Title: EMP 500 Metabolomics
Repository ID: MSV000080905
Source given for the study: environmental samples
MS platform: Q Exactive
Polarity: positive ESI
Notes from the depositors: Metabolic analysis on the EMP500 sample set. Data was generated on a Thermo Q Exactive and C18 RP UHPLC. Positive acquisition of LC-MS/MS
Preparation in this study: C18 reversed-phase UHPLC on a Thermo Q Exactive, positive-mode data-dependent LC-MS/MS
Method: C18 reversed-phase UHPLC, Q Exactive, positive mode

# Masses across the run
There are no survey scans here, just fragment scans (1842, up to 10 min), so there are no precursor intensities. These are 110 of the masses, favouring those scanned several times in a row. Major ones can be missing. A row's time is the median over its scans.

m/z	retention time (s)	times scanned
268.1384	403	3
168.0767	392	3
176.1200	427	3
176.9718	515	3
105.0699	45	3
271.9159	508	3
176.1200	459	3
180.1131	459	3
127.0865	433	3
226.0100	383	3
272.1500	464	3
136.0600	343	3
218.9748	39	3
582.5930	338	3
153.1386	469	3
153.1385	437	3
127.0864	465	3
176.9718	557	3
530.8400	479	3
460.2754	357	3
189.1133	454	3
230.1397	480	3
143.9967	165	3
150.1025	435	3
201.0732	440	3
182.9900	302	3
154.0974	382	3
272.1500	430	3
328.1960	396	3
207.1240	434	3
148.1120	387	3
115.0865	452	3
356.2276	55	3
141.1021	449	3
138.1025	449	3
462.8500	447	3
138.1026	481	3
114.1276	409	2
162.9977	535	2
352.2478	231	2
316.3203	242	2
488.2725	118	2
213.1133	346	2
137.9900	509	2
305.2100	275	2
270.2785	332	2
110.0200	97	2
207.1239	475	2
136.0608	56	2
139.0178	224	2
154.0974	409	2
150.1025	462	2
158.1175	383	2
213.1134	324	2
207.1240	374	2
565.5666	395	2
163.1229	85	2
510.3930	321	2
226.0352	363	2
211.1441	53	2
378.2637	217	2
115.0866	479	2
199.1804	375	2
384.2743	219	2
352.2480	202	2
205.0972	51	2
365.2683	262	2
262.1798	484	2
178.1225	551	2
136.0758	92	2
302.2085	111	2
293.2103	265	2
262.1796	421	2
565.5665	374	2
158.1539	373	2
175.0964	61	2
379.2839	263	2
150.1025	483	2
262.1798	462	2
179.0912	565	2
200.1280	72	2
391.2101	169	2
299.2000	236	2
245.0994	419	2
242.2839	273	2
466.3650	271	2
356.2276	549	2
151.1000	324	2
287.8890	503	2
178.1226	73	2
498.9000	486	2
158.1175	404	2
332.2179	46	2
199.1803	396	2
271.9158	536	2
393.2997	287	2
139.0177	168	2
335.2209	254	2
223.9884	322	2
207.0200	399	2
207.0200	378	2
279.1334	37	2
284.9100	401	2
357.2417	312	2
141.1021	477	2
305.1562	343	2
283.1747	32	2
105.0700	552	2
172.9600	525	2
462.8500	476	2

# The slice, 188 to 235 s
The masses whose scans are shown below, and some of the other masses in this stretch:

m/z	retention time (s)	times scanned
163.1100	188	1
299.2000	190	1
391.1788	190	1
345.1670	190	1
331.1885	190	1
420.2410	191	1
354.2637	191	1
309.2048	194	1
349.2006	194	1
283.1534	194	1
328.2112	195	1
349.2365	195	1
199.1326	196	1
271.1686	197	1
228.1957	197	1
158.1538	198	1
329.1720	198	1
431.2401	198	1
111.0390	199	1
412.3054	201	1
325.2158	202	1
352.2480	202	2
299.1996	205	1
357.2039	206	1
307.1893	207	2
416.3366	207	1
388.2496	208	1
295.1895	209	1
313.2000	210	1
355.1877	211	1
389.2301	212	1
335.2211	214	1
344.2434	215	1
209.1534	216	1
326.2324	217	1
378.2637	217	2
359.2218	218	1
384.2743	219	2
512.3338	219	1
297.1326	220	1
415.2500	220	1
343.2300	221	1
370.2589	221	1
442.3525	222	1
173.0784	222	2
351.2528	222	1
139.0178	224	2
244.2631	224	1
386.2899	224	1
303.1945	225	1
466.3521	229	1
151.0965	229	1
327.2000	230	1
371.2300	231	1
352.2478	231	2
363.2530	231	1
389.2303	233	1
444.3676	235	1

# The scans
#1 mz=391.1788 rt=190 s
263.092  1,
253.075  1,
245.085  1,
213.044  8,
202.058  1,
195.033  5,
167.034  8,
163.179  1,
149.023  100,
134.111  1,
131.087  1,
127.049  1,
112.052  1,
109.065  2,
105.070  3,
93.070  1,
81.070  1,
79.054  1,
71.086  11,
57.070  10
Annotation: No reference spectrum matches. No confident formula. Fragments with one fitting formula: 71.086 C5H11+, 57.070 C4H9+.

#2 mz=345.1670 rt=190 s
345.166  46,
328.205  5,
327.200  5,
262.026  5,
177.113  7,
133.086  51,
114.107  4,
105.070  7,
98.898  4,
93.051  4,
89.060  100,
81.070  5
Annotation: Tentative composition C20H25O5+. This scan alone may not settle the call. (p = 0.65)

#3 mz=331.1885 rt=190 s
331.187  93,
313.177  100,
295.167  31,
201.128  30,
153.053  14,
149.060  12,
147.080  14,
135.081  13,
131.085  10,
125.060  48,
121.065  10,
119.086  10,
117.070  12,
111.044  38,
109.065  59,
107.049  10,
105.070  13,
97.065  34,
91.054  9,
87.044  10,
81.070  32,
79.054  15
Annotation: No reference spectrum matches. No confident formula. Mass differences fit 2 H2O to 295.167. Fragments with one fitting formula: 135.081 C9H11O+, 117.070 C9H9+, 105.070 C8H9+, 81.070 C6H9+, 79.054 C6H7+.

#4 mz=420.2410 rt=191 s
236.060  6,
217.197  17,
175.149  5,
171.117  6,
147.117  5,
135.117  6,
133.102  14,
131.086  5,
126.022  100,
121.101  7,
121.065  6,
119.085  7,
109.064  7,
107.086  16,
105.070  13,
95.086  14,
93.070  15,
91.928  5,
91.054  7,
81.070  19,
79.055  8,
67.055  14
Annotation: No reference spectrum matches. Formula candidates: C20H38NO6S+, score 0.30. Fragments with one fitting formula: 107.086 C8H11+, 95.086 C7H11+, 93.070 C7H9+, 81.070 C6H9+, 67.055 C5H7+.

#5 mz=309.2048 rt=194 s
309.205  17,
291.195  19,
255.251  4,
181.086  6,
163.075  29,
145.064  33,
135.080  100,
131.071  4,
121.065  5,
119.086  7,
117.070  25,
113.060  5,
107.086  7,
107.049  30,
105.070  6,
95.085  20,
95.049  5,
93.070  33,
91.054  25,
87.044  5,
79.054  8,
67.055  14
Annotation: Fragments: 145.064 C10H9O+, 135.080 C9H11O+. Ion formula C18H29O4+; adduct and structure open. (p = 1.00)

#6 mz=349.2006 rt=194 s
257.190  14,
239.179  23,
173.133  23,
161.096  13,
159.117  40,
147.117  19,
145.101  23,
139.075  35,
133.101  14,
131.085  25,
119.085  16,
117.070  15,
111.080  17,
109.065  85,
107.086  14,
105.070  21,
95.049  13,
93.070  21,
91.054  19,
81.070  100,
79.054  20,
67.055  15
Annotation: Assigned ions: 159.117 C12H15+, 131.085 C10H11+, 109.065 C7H9O+, 81.070 C6H9+. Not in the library, but it fragments like 7-hydroxy-1,4a-dimethyl-9-oxo-7-propan-2-yl-2,3,4,4b,5,6,10,10a-octahydrophenanthrene-1-carboxylic acid (CC(C)C1(O)C=C2C(=O)CC3C(C)(C(=O)O)CCCC3(C)C2CC1) offset by +13.9793 = +O -H2. Likely C20H28O5, observed as [M+H]+. The link is tentative.

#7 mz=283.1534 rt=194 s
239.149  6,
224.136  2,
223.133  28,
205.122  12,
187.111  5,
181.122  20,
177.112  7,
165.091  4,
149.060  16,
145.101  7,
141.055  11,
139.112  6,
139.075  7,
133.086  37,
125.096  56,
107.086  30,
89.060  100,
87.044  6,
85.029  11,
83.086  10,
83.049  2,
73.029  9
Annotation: Tentative composition C15H23O5+. (p = 0.68)

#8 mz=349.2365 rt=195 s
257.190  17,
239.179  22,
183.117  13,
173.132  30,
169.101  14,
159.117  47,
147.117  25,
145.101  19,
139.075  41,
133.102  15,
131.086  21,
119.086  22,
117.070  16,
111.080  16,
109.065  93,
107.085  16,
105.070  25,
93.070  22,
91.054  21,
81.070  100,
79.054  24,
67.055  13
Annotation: Likely formula C21H32O4 ([M+H]+, ion C21H33O4+). (p = 0.72)

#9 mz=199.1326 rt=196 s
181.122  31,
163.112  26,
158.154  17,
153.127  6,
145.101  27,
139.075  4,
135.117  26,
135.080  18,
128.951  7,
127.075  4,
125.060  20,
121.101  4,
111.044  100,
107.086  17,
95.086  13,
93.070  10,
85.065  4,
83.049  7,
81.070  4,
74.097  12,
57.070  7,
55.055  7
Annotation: Ion formula C11H19O3+; adduct and structure open. (p = 1.00)

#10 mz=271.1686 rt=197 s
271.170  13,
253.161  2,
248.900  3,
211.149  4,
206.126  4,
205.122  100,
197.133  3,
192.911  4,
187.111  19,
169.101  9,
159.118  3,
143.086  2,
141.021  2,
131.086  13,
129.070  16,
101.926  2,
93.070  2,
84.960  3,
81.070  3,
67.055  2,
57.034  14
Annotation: Ion formula C18H23O2+; adduct and structure open. (p = 0.94)

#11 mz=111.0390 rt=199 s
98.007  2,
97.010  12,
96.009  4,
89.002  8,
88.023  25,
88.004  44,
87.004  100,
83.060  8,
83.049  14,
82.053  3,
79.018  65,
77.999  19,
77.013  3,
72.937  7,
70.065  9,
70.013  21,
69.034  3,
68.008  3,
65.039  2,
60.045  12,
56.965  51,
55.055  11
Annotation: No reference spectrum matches. No confident formula. Fragments with one fitting formula: 60.045 C2H6NO+.

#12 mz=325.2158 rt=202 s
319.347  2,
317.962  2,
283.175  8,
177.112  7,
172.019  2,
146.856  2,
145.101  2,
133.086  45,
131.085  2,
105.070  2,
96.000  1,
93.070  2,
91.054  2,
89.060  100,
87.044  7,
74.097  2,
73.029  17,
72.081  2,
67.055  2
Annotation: Tentative composition C22H29O2+. Another ion of the same compound would help confirm this. (p = 0.76)

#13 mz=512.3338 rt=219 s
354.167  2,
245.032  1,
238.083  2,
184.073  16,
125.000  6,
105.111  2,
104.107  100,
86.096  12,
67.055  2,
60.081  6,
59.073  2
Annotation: A weak lead: LPC 16:0;O, C24H50NO8P, [M+H]+. (p = 0.97)

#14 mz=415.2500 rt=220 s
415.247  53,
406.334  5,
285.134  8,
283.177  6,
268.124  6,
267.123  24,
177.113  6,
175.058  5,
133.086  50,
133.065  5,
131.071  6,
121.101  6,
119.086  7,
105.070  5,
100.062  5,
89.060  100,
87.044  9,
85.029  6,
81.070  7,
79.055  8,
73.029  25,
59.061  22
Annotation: Tentative composition C25H35O5+. This scan alone may not settle the call. (p = 0.72)

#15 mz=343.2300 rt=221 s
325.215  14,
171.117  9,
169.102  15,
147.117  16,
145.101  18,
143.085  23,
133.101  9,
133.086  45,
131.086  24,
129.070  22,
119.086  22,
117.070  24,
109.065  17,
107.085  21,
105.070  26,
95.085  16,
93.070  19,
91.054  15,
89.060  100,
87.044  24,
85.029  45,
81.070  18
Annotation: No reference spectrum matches. No confident formula. Fragments with one fitting formula: 117.070 C9H9+, 105.070 C8H9+, 89.060 C4H9O2+, 87.044 C4H7O2+, 85.029 C4H5O2+. Often a marker: 89.060 (polyethylene glycol unit); isomers are possible.

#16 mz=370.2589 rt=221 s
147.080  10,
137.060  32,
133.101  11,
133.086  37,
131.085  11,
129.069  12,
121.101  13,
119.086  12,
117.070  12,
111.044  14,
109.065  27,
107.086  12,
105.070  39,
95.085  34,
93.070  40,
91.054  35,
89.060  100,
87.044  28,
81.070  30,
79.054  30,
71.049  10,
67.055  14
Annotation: Fragment formulas: 105.070 C8H9+, 93.070 C7H9+, 91.054 C7H7+. Likely formula C20H32O5 ([M+NH4]+, ion C20H36NO5+). (p = 0.79)

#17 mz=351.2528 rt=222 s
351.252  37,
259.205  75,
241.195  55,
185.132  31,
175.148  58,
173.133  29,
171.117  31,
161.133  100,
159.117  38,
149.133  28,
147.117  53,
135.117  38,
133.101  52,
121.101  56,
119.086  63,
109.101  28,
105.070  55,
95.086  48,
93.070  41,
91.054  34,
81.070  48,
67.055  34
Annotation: Likely the lipid MG 18:4 (C21H34O4, [M+H]+). (p = 0.71)

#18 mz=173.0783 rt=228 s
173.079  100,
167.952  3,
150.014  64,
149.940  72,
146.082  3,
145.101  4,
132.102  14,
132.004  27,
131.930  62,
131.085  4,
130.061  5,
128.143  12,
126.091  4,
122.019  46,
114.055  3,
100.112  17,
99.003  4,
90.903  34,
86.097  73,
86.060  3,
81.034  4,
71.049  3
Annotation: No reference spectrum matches. No confident formula.

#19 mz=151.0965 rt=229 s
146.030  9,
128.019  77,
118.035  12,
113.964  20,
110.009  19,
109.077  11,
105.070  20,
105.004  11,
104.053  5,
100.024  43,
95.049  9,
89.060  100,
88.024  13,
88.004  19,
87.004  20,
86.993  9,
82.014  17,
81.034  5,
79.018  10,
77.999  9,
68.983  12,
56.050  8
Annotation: [M+H]+ of C6H14O4; a weak lead is Triethylene glycol, OCCOCCOCCO or something close to it. Much of the strong signal is not assigned to this ion.

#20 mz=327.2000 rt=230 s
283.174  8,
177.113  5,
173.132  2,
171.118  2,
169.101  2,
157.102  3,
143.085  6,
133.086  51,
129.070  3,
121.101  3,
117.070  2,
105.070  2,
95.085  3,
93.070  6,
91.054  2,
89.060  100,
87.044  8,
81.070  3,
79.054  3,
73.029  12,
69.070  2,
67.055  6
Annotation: Likely heptaethylene glycol, OCCOCCOCCOCCOCCOCCOCCO (C14H30O8, [M+H]+). (p = 0.72). Likely class: Organooxygen compounds.
Candidates for C14H30O8 [M+H]+, with the chance of each:
heptaethylene glycol, OCCOCCOCCOCCOCCOCCOCCO: 0.72
none of these: 0.28

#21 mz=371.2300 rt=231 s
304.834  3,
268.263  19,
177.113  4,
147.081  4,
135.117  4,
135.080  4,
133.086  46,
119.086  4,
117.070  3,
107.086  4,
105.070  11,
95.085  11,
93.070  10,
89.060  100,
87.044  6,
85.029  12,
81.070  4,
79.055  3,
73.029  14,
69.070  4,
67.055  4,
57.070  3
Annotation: Fragments: 133.086 C6H13O3+, 89.060 C4H9O2+, 85.029 C4H5O2+, 73.029 C3H5O2+. Likely Octaethylene glycol, OCCOCCOCCOCCOCCOCCOCCOCCO or a close isomer (C16H34O9, [M+H]+). (p = 0.71).
Candidates for C16H34O9 [M+H]+, with the chance of each:
Octaethylene glycol, OCCOCCOCCOCCOCCOCCOCCOCCO: 0.42
none of these: 0.58

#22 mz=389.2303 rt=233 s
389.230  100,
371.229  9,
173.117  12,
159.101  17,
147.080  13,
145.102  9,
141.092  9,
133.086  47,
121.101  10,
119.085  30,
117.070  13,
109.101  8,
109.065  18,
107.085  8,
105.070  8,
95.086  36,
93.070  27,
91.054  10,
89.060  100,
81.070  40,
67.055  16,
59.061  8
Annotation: Likely formula C21H34O5 ([M+Na]+, ion C21H34NaO5+). This scan alone may not settle the call. (p = 0.81)

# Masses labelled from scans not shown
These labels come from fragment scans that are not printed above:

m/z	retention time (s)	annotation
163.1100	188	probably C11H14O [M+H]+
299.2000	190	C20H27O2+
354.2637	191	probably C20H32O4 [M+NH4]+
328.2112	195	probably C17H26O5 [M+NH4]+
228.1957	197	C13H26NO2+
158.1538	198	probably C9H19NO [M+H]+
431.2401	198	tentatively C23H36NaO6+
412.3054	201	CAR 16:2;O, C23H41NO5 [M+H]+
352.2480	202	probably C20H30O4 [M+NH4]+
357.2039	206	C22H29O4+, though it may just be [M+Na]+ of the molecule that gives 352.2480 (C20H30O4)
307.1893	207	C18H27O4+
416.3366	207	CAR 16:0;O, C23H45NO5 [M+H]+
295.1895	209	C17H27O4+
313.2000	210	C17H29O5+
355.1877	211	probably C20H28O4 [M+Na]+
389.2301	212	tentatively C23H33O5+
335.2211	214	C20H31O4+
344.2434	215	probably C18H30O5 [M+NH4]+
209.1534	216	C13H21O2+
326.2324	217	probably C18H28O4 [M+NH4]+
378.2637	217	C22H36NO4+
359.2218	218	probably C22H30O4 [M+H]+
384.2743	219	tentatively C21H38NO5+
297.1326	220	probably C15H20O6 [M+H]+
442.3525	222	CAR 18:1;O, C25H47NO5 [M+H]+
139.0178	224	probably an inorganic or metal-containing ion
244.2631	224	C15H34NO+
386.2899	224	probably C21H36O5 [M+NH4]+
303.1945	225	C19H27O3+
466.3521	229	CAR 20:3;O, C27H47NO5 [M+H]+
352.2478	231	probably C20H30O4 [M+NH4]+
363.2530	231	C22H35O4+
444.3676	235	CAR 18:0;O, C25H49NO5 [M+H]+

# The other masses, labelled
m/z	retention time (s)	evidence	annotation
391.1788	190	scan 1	unknown
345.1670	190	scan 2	tentatively C20H25O5+
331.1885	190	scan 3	unknown
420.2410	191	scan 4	unknown
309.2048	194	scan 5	C18H29O4+
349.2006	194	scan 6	probably C20H28O5 [M+H]+
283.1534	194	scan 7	tentatively C15H23O5+
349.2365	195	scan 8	probably C21H32O4 [M+H]+
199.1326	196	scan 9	C11H19O3+
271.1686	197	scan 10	C18H23O2+
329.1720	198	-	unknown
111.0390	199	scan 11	unknown
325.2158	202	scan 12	tentatively C22H29O2+
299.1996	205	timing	probably [M+H-2H2O]+ of the molecule that gives 352.2480 (C20H30O4)
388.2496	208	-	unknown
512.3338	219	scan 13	tentatively LPC 16:0;O, C24H50NO8P [M+H]+
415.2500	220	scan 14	tentatively C25H35O5+
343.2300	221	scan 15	unknown
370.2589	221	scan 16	probably C20H32O5 [M+NH4]+
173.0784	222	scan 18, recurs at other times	unknown (perhaps background, or a peak's tail)
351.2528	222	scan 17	likely MG 18:4, C21H34O4 [M+H]+
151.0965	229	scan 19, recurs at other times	tentatively Triethylene glycol or an isomer, C6H14O4 [M+H]+ (the spectrum may be mixed), usually a lab contaminant (perhaps background, or a peak's tail)
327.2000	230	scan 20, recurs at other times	likely heptaethylene glycol, C14H30O8 [M+H]+, usually a lab contaminant (perhaps background, or a peak's tail)
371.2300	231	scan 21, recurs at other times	likely Octaethylene glycol or an isomer, C16H34O9 [M+H]+, usually a lab contaminant (perhaps background, or a peak's tail)
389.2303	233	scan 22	probably C21H34O5 [M+Na]+

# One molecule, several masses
- At 202 s, 2 masses probably come from one molecule, C20H30O4: 352.2480 [M+NH4]+ and 299.1996 [M+H-2H2O]+.